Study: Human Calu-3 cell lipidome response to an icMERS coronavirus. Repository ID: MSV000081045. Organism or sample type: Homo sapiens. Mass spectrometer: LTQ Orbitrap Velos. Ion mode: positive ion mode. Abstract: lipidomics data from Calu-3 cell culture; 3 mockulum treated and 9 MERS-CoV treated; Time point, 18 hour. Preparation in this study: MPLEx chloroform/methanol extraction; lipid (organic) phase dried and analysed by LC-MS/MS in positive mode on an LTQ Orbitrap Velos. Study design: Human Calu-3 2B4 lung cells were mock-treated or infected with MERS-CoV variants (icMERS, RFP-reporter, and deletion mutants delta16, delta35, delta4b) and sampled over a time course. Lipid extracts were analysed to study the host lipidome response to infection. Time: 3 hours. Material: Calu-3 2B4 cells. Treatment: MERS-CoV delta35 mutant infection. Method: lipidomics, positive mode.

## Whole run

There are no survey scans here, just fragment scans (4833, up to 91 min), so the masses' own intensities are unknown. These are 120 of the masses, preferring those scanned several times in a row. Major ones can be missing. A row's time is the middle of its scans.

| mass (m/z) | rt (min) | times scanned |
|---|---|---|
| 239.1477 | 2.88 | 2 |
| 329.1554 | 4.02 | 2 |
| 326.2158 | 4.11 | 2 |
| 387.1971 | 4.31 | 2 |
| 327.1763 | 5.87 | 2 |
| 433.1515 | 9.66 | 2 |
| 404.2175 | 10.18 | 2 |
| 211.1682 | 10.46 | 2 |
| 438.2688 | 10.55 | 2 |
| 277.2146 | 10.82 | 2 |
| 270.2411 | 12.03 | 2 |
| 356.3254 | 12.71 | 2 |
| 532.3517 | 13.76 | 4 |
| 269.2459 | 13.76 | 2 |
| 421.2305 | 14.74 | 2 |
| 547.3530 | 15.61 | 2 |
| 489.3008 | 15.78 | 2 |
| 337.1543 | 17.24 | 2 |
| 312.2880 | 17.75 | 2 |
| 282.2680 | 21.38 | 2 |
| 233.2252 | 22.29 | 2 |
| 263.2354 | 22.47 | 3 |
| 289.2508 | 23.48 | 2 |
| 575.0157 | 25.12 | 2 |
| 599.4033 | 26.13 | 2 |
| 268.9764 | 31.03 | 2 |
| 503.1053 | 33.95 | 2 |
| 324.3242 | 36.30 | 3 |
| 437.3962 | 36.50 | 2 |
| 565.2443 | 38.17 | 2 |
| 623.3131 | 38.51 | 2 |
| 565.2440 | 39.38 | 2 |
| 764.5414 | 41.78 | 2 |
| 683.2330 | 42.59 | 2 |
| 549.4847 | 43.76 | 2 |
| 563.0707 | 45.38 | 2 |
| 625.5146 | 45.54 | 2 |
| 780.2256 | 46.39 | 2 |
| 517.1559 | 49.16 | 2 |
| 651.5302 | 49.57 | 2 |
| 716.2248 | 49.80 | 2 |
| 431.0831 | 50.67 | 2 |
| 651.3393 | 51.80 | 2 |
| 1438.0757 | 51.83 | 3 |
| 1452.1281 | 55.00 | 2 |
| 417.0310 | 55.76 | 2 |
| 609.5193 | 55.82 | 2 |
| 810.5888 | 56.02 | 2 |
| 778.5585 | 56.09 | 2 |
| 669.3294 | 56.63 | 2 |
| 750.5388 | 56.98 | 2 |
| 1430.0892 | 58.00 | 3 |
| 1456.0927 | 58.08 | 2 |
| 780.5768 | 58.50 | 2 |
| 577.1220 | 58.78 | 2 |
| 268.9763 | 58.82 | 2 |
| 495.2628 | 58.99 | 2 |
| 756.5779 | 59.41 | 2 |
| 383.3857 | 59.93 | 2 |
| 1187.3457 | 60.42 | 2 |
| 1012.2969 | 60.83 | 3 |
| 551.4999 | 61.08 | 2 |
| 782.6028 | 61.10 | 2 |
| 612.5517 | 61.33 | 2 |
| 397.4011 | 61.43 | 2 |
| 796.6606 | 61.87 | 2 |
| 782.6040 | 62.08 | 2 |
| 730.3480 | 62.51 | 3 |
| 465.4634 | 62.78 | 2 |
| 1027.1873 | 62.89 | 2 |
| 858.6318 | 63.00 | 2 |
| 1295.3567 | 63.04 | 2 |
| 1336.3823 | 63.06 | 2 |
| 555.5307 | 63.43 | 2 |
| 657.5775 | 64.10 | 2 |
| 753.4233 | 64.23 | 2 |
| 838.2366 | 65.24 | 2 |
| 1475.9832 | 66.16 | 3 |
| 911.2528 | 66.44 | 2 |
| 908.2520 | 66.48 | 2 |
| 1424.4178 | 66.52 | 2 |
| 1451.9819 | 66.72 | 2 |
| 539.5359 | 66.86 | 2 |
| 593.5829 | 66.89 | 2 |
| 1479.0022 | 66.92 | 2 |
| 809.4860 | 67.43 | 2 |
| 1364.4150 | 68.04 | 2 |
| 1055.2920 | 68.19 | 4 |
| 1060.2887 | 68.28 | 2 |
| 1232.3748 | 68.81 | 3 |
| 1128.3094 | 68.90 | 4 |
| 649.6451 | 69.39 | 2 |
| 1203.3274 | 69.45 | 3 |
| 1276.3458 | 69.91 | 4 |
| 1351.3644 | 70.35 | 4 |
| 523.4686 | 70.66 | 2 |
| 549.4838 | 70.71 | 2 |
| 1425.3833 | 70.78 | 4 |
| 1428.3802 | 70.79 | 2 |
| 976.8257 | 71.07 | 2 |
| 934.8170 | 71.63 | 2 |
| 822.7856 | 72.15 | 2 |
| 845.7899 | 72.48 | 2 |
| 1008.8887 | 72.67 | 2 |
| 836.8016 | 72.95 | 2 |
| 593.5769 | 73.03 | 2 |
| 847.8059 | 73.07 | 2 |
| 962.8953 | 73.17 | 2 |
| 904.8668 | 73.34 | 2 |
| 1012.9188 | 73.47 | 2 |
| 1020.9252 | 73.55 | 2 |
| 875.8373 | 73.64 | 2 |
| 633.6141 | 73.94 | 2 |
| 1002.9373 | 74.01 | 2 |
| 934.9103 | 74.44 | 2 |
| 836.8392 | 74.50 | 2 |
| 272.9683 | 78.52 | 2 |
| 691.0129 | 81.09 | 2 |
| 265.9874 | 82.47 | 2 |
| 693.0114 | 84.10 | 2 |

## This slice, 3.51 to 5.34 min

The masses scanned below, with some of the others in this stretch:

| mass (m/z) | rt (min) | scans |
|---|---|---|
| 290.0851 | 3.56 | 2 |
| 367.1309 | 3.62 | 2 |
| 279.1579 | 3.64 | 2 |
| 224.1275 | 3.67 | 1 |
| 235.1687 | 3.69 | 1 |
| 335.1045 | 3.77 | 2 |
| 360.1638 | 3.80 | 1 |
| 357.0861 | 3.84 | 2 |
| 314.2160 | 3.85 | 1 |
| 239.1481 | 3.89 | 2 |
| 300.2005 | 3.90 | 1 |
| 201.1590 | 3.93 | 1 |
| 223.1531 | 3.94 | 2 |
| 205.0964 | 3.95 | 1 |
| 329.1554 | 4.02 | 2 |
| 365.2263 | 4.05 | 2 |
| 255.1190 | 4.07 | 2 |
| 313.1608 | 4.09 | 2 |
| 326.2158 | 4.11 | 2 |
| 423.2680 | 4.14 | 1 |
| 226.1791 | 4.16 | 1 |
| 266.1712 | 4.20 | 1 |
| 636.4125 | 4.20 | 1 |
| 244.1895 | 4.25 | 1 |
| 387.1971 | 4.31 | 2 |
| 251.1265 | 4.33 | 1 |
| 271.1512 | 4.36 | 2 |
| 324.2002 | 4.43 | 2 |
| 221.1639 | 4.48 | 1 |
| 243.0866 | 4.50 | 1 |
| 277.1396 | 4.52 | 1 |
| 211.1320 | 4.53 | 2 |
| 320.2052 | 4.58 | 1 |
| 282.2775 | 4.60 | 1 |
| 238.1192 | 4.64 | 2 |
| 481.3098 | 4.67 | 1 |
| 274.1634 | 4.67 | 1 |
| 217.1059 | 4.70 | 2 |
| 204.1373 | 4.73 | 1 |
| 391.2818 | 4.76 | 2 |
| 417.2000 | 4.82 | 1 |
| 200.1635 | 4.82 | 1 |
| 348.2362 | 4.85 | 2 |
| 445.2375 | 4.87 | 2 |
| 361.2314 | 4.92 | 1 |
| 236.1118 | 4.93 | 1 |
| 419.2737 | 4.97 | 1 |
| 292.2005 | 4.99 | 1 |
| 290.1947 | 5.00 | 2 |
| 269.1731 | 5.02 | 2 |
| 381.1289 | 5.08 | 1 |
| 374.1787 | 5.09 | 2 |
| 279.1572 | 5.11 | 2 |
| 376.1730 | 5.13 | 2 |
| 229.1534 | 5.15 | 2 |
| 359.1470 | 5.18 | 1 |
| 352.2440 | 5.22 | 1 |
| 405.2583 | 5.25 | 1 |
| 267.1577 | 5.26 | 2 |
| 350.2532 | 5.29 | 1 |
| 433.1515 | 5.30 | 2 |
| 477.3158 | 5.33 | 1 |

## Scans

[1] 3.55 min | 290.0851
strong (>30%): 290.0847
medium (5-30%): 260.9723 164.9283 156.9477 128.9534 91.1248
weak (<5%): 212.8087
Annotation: Ion formula probably C10H13N5NaO4+. Another ion of the same compound would help confirm this.

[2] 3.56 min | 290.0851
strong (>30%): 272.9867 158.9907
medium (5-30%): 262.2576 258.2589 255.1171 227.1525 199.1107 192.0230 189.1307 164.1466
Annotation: Ion formula probably C10H13N5NaO4+. Another ion of the same compound would help confirm this. Much of the strong signal is not assigned to this ion.

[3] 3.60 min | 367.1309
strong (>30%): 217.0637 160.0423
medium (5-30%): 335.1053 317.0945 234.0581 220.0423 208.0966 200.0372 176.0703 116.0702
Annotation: Likely COC(=O)C(NC(=O)Cc1ccccc1)C1NC(C(=O)O)C(C)(C)S1 (C17H22N2O5S, [M+H]+). Confidence 0.72.
Assigned peaks: m/z 116.0702 C5H10NO2+; m/z 160.0423 C6H10NO2S+ (piece *C1NC(C(=O)O)C(C)(C)S1); m/z 176.0703 C10H10NO2+; m/z 200.0372 C8H10NO3S+; m/z 208.0966 C11H14NO3+ (piece *C(NC(=O)Cc1ccccc1)C(=O)OC); m/z 220.0423 C11H10NO2S+; m/z 234.0581 C12H12NO2S+; m/z 317.0945 C16H17N2O3S+; m/z 335.1053 C16H19N2O4S+ (CH4O lost)
Possible structures for C17H22N2O5S [M+H]+ (probability): COC(=O)C(NC(=O)Cc1ccccc1)C1NC(C(=O)O)C(C)(C)S1, p=0.72; not listed, p=0.28

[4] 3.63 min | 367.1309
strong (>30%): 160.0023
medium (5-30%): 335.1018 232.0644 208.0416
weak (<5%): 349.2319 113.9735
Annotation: Tentatively COC(=O)C(NC(=O)Cc1ccccc1)C1NC(C(=O)O)C(C)(C)S1 (C17H22N2O5S, [M+H]+). A better scan would help confirm this. Confidence 0.67.
Assigned peaks: m/z 208.0416 C10H10NO2S+
Possible structures for C17H22N2O5S [M+H]+ (probability): COC(=O)C(NC(=O)Cc1ccccc1)C1NC(C(=O)O)C(C)(C)S1, p=0.67; not listed, p=0.33

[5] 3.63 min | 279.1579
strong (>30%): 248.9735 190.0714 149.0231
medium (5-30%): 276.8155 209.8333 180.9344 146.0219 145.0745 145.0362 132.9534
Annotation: Ion formula probably C16H23O4+.

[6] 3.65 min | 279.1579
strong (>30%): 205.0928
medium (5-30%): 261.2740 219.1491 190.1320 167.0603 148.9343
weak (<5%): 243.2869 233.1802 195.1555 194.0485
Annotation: Ion formula probably C16H23O4+. A better scan would help confirm this. Much of the strong signal is not assigned to this ion.

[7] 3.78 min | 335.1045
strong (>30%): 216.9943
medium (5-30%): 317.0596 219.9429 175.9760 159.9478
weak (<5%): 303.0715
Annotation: Likely Penicillin G, CC1(C)SC2C(NC(=O)Cc3ccccc3)C(=O)N2C1C(=O)O or a close isomer (C16H18N2O4S, [M+H]+). A better scan would help confirm this. Confidence 0.83.

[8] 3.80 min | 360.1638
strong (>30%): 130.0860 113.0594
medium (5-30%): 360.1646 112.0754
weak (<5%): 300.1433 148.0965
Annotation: Ranked ion formulas (unconfirmed): C16H26NO8+ 0.63. Under C16H26NO8+: assigned ions: 300.1433 C14H22NO6+, 113.0594 C6H9O2+.

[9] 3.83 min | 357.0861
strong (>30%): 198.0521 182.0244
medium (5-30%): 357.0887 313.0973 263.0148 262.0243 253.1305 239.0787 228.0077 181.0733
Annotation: Elutes with scan 7, and the two masses fit one molecule, C16H18N2O4S, as [M+H]+ there and [M+Na]+ here. Likely Penicillin G, CC1(C)SC2C(NC(=O)Cc3ccccc3)C(=O)N2C1C(=O)O or a close isomer (C16H18N2O4S, [M+Na]+). Confidence 0.89.
Assigned peaks: m/z 181.0733 C10H10N2Na+; m/z 182.0244 C6H9NNaO2S+; m/z 198.0521 C10H9NNaO2+; m/z 228.0077 C10H7NNaO2S+; m/z 239.0787 C12H12N2NaO2+; m/z 253.1305 C14H18N2NaO+; m/z 313.0973 C15H18N2NaO2S+ (CO2 lost); m/z 357.0887 C16H18N2NaO4S+ precursor

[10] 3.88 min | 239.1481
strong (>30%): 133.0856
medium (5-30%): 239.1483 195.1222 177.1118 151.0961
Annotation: [M+H]+ of C10H22O6: pentaethylene glycol, OCCOCCOCCOCCOCCO, or an isomer much like it. Confidence 0.93.
Assigned peaks: m/z 133.0856 C6H13O3+; m/z 151.0961 C6H15O4+ (C4H8O2 lost); m/z 177.1118 C8H17O4+ (C2H6O2 lost); m/z 195.1222 C8H19O5+ (C2H4O lost); m/z 239.1483 C10H23O6+ precursor
Possible structures for C10H22O6 [M+H]+ (probability): pentaethylene glycol, OCCOCCOCCOCCOCCO, p=0.47; not listed, p=0.53

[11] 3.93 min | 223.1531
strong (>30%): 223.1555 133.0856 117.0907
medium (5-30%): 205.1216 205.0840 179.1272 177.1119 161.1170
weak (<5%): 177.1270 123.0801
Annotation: Tentatively 3,6,9,12-Tetraoxatetradecan-1-ol, CCOCCOCCOCCOCCO (C10H22O5, [M+H]+). Confidence 0.68.
Assigned peaks: m/z 117.0907 C6H13O2+; m/z 133.0856 C6H13O3+ (C4H10O2 lost); m/z 161.1170 C8H17O3+ (C2H6O2 lost); m/z 177.1119 C8H17O4+ (C2H6O lost); m/z 179.1272 C8H19O4+ (C2H4O lost); m/z 223.1555 C10H23O5+ precursor
Possible structures for C10H22O5 [M+H]+ (probability): 3,6,9,12-Tetraoxatetradecan-1-ol, CCOCCOCCOCCOCCO, p=0.68; not listed, p=0.32

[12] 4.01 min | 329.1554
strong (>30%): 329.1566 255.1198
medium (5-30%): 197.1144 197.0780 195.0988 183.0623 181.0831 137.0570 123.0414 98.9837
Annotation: Ranked ion formulas (unconfirmed): C14H26NaO7+ 0.16. Losses from the precursor: C5H8O4 to 197.1144.

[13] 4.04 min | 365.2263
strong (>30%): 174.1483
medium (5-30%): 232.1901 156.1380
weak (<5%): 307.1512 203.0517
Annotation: Ranked ion formulas (unconfirmed): C16H33N2O7+ 0.22. Low-mass fragments fit 174.1483 C9H20NO2+, 156.1380 C9H18NO+.

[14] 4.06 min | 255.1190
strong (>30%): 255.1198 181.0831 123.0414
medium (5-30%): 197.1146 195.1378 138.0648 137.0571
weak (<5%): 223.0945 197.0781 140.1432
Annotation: Ion formula probably C11H20NaO5+. Confidence 0.65.
Assigned peaks: m/z 123.0414 C5H8NaO2+; m/z 137.0571 C6H10NaO2+; m/z 181.0831 C8H14NaO3+ (C3H6O2 lost); m/z 197.0781 C8H14NaO4+ (C3H6O lost); m/z 197.1146 C9H18NaO3+ (C2H2O2 lost); m/z 255.1198 C11H20NaO5+ precursor

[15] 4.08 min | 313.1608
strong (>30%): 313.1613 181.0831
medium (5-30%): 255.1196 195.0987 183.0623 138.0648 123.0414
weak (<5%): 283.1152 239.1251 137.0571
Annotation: Likely formula C14H26O6 ([M+Na]+, ion C14H26NaO6+). Confidence 0.88.
Assigned peaks: m/z 123.0414 C5H8NaO2+; m/z 181.0831 C8H14NaO3+; m/z 183.0623 C7H12NaO4+; m/z 195.0987 C9H16NaO3+; m/z 255.1196 C11H20NaO5+ (C3H6O lost); m/z 313.1613 C14H26NaO6+ precursor

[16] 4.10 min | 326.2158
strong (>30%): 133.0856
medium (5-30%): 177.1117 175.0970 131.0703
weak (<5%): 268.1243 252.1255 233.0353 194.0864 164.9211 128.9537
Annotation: Likely formula C14H28O7 ([M+NH4]+, ion C14H32NO7+). Confidence 0.92.
Assigned peaks: m/z 131.0703 C6H11O3+; m/z 133.0856 C6H13O3+; m/z 175.0970 C8H15O4+; m/z 177.1117 C8H17O4+
Possible structures (probability): 21-Crown-7, C1COCCOCCOCCOCCOCCOCCO1 as [M+NH4]+, p=0.50; C=COCCOCCOCCOCCOCCOCCO as [M+NH4]+, p=0.14; 2-methyl-1,3,6,9,12,15,18-heptaoxacycloicosane, CC1OCCOCCOCCOCCOCCOCCO1 as [M+NH4]+, p=0.05; NCCOCCOCCOCCOCCOCCOCCO as [M+H]+, p=0.04; not listed, p=0.27

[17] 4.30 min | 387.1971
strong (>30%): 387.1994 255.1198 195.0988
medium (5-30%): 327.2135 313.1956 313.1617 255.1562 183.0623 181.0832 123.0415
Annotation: Likely formula C17H32O8 ([M+Na]+, ion C17H32NaO8+). Confidence 0.85.
Assigned peaks: m/z 123.0415 C5H8NaO2+; m/z 181.0832 C8H14NaO3+; m/z 183.0623 C7H12NaO4+; m/z 195.0988 C9H16NaO3+; m/z 255.1198 C11H20NaO5+; m/z 255.1562 C12H24NaO4+; m/z 313.1617 C14H26NaO6+ (C3H6O2 lost); m/z 387.1994 C17H32NaO8+ precursor

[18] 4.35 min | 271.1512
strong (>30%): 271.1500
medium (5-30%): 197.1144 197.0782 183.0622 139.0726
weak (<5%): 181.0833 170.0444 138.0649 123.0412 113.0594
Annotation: Unknown.

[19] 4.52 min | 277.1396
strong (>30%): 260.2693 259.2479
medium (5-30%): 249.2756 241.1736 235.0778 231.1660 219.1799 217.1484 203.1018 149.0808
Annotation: Ion formula probably C14H22NaO4+. A better scan would help confirm this. Much of the strong signal is not assigned to this ion.

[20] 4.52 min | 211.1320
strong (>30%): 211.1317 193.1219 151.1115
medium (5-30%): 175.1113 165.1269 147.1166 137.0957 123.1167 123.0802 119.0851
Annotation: Likely formula C12H18O3 ([M+H]+, ion C12H19O3+). Confidence 0.85.
Assigned peaks: m/z 119.0851 C9H11+ (C3H8O3 lost); m/z 123.0802 C8H11O+ (C4H8O2 lost); m/z 123.1167 C9H15+ (C3H4O3 lost); m/z 137.0957 C9H13O+ (C3H6O2 lost); m/z 147.1166 C11H15+ (CH2O2 + H2O lost); m/z 151.1115 C10H15O+ (C2H4O2 lost); m/z 165.1269 C11H17O+ (CH2O2 lost); m/z 175.1113 C12H15O+ (2 H2O lost); m/z 193.1219 C12H17O2+ (H2O lost); m/z 211.1317 C12H19O3+ precursor

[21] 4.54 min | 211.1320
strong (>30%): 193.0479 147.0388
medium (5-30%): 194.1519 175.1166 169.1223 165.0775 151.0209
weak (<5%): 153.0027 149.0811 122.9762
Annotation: The ion is C12H19O3+. A better scan would help confirm this. Much of the strong signal is not assigned to this ion.

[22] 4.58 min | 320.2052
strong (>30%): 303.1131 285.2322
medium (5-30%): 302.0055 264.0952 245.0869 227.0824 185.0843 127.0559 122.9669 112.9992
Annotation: Ion formula probably C15H30NO6+. A better scan would help confirm this. Much of the strong signal is not assigned to this ion.

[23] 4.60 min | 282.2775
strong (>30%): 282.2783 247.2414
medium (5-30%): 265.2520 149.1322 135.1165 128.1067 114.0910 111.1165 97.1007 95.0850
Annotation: [M+H]+ of FA 18:1 amide, C18H35NO; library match, given at the level the spectrum supports. Double-bond position and branching are not determined.
Assigned peaks: m/z 95.0850 C7H11+; m/z 97.1007 C7H13+; m/z 111.1165 C8H15+; m/z 114.0910 C6H12NO+; m/z 128.1067 C7H14NO+; m/z 135.1165 C10H15+; m/z 149.1322 C11H17+; m/z 247.2414 C18H31+ (H2O + NH3 lost); m/z 265.2520 C18H33O+ (NH3 lost); m/z 282.2783 C18H36NO+ precursor

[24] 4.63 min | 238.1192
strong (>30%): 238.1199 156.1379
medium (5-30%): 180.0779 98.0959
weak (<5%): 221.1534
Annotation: Ranked ion formulas (unconfirmed): C9H21NO4P+ 0.15. Low-mass fragments fit 156.1379 C9H18NO+, 98.0959 C6H12N+.

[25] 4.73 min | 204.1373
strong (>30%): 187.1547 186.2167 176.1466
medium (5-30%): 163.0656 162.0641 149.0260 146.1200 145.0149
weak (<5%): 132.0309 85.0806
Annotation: Ion formula probably C13H18NO+. A better scan would help confirm this. Much of the strong signal is not assigned to this ion.

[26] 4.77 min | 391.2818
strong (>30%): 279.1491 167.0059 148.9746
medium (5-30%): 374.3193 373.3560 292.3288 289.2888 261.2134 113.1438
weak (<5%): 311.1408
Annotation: Ion formula probably C24H39O4+. Much of the strong signal is not assigned to this ion.

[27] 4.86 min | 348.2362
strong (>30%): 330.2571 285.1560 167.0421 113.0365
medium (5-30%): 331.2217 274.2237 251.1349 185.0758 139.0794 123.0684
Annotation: The ion is C17H34NO6+. A better scan would help confirm this.

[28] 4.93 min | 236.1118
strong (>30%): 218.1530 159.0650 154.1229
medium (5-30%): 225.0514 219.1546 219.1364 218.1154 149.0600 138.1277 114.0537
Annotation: Ion formula probably C9H18NO6+. A better scan would help confirm this.

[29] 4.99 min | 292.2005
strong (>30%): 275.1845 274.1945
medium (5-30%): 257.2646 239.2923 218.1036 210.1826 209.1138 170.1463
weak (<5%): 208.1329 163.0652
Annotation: The ion is C16H26N3O2+. A better scan would help confirm this. Much of the strong signal is not assigned to this ion.

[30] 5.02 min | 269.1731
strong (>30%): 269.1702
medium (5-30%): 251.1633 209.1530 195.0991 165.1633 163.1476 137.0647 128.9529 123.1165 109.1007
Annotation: Losses from the precursor: H2O to 251.1633, C2H4O2 to 209.1530, C6H10O4 to 123.1165. Low-mass fragments fit 165.1633 C12H21+, 163.1476 C12H19+, 123.1165 C9H15+, 109.1007 C8H13+.

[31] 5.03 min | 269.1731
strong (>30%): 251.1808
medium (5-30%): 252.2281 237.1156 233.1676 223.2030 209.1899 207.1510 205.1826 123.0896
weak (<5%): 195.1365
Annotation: The ion is C15H25O4+. A better scan would help confirm this. Much of the strong signal is not assigned to this ion.

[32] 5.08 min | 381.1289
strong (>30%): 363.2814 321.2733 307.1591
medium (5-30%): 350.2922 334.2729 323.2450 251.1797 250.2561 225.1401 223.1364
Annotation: Ion formula probably C20H22NaO6+.

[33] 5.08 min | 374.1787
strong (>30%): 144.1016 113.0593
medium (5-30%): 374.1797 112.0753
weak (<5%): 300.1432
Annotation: Ion formula probably C17H28NO8+. Confidence 0.65.
Assigned peaks: m/z 112.0753 C6H10NO+; m/z 113.0593 C6H9O2+; m/z 144.1016 C7H14NO2+; m/z 300.1432 C14H22NO6+ (C3H6O2 lost); m/z 374.1797 C17H28NO8+ precursor

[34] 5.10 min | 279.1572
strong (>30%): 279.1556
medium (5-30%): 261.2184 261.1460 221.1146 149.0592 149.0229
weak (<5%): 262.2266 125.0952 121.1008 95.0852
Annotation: Low-mass fragments fit 121.1008 C9H13+, 95.0852 C7H11+.

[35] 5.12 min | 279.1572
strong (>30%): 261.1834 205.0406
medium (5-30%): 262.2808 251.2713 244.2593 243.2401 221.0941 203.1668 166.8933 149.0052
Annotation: The ion is C16H23O4+. A better scan would help confirm this. Much of the strong signal is not assigned to this ion.

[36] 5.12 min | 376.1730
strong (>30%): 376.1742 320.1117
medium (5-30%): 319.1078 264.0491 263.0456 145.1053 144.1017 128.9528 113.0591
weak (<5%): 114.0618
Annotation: Ion formula probably C20H26NO6+. A better scan would help confirm this. Confidence 0.86.
Assigned peaks: m/z 113.0591 C6H9O2+; m/z 264.0491 C12H10NO6+; m/z 320.1117 C16H18NO6+ (C4H8 lost); m/z 376.1742 C20H26NO6+ precursor

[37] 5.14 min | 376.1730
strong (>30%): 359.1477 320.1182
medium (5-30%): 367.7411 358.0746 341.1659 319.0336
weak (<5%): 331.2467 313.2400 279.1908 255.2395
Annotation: Ion formula probably C20H26NO6+. Much of the strong signal is not assigned to this ion.

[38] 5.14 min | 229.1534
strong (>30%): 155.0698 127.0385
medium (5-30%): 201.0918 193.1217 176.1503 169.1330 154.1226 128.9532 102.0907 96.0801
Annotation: The ion is C11H21N2O3+. A better scan would help confirm this. Confidence 0.91.
Assigned peaks: m/z 96.0801 C6H10N+; m/z 102.0907 C5H12NO+; m/z 127.0385 C6H7O3+; m/z 154.1226 C9H16NO+ (C2H5NO2 lost); m/z 155.0698 C8H11O3+ (C3H10N2 lost); m/z 169.1330 C9H17N2O+ (C2H4O2 lost)

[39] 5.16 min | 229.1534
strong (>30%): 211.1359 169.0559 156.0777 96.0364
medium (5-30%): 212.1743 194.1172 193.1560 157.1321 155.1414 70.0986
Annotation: Ion formula probably C11H21N2O3+. A better scan would help confirm this. Much of the strong signal is not assigned to this ion.

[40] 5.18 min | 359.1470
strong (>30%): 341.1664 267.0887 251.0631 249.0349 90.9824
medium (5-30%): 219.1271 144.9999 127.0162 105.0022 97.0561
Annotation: The ion is C20H23O6+. A better scan would help confirm this. Much of the strong signal is not assigned to this ion.

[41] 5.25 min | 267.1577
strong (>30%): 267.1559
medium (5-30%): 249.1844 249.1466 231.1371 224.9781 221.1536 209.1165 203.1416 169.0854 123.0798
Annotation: Losses from the precursor: 2 H2O to 231.1371, CH2O2 to 221.1536, CH2O2 + H2O to 203.1416. Low-mass fragments fit 123.0798 C8H11O+.

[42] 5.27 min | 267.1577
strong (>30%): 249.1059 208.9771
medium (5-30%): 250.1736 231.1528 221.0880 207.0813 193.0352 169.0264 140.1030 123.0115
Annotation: The ion is C15H23O4+. A better scan would help confirm this. Much of the strong signal is not assigned to this ion.

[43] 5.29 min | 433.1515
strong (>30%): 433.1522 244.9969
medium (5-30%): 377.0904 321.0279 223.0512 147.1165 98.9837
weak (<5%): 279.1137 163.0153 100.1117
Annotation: Losses from the precursor: C4H8 to 377.0904. Low-mass fragments fit 147.1165 C11H15+, 100.1117 C6H14N+.

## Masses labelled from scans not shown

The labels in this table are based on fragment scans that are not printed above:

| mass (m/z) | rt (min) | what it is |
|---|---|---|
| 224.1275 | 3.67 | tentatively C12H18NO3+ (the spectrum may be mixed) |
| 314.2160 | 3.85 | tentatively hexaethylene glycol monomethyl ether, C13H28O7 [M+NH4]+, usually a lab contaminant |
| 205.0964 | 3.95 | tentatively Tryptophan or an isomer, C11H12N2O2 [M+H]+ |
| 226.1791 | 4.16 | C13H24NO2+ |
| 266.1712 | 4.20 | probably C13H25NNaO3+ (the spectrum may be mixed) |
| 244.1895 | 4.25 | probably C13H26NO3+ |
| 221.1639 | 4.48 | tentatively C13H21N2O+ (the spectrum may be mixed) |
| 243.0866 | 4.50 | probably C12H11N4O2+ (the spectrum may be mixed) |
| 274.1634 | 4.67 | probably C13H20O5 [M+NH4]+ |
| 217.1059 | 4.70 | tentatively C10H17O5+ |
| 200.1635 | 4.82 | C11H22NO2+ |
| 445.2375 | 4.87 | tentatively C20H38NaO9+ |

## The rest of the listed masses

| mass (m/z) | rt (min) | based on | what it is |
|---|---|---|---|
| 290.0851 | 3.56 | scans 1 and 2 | tentatively C10H13N5NaO4+ |
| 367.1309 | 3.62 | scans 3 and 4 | likely COC(=O)C(NC(=O)Cc1ccccc1)C1NC(C(=O)O)C(C)(C)S1, C17H22N2O5S [M+H]+ |
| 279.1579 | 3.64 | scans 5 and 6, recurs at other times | tentatively C16H23O4+ (perhaps background, or a peak's tail) |
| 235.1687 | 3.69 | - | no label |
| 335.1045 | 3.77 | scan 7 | likely Penicillin G or an isomer, C16H18N2O4S [M+H]+ |
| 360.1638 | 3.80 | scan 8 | no label |
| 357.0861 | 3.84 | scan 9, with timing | probably [M+Na]+ of the molecule that gives 335.1045 (likely Penicillin G or an isomer) |
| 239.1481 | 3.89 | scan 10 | pentaethylene glycol or an isomer, C10H22O6 [M+H]+, usually a lab contaminant |
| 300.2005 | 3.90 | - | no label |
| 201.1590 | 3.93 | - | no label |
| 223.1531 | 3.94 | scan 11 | tentatively 3,6,9,12-Tetraoxatetradecan-1-ol, C10H22O5 [M+H]+, usually a lab contaminant |
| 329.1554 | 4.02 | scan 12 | no label |
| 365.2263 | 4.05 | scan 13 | no label |
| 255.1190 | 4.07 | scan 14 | tentatively C11H20NaO5+ |
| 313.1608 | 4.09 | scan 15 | probably C14H26O6 [M+Na]+ |
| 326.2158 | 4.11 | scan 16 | probably C14H28O7 [M+NH4]+ |
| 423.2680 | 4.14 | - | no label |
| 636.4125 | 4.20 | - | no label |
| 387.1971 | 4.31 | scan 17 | probably C17H32O8 [M+Na]+ |
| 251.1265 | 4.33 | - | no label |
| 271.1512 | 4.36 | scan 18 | no label |
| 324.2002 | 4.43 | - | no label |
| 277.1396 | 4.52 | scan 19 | tentatively C14H22NaO4+ (the spectrum may be mixed) |
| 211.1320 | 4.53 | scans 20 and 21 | probably C12H18O3 [M+H]+ |
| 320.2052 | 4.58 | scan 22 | tentatively C15H30NO6+ (the spectrum may be mixed) |
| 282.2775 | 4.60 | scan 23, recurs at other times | putatively FA 18:1 amide, C18H35NO [M+H]+, usually a lab contaminant (perhaps background, or a peak's tail) |
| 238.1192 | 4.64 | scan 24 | no label |
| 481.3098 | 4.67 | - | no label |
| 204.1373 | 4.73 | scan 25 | tentatively C13H18NO+ (the spectrum may be mixed) |
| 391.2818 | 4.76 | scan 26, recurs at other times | tentatively C24H39O4+ (the spectrum may be mixed) (perhaps background, or a peak's tail) |
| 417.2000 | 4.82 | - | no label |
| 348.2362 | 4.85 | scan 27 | probably C17H34NO6+ |
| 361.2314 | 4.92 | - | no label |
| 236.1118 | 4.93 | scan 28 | tentatively C9H18NO6+ |
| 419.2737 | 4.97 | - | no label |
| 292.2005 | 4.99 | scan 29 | probably C16H26N3O2+ (the spectrum may be mixed) |
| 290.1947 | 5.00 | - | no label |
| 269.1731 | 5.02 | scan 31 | probably C15H25O4+ (the spectrum may be mixed) |
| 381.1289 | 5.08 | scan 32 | tentatively C20H22NaO6+ |
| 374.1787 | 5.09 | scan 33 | tentatively C17H28NO8+ |
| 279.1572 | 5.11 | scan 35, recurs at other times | probably C16H23O4+ (the spectrum may be mixed) (perhaps background, or a peak's tail) |
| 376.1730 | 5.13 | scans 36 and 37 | tentatively C20H26NO6+ |
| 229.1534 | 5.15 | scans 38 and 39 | probably C11H21N2O3+ |
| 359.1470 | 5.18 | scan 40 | probably C20H23O6+ (the spectrum may be mixed) |
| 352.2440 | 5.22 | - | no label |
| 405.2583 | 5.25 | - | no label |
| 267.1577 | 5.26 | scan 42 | probably C15H23O4+ (the spectrum may be mixed) |
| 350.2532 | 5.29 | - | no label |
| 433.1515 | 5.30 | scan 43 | no label |
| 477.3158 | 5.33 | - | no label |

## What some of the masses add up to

- At 3.77 min, 2 masses probably come from one molecule, likely Penicillin G or an isomer (C16H18N2O4S): 335.1045 [M+H]+ and 357.0861 [M+Na]+.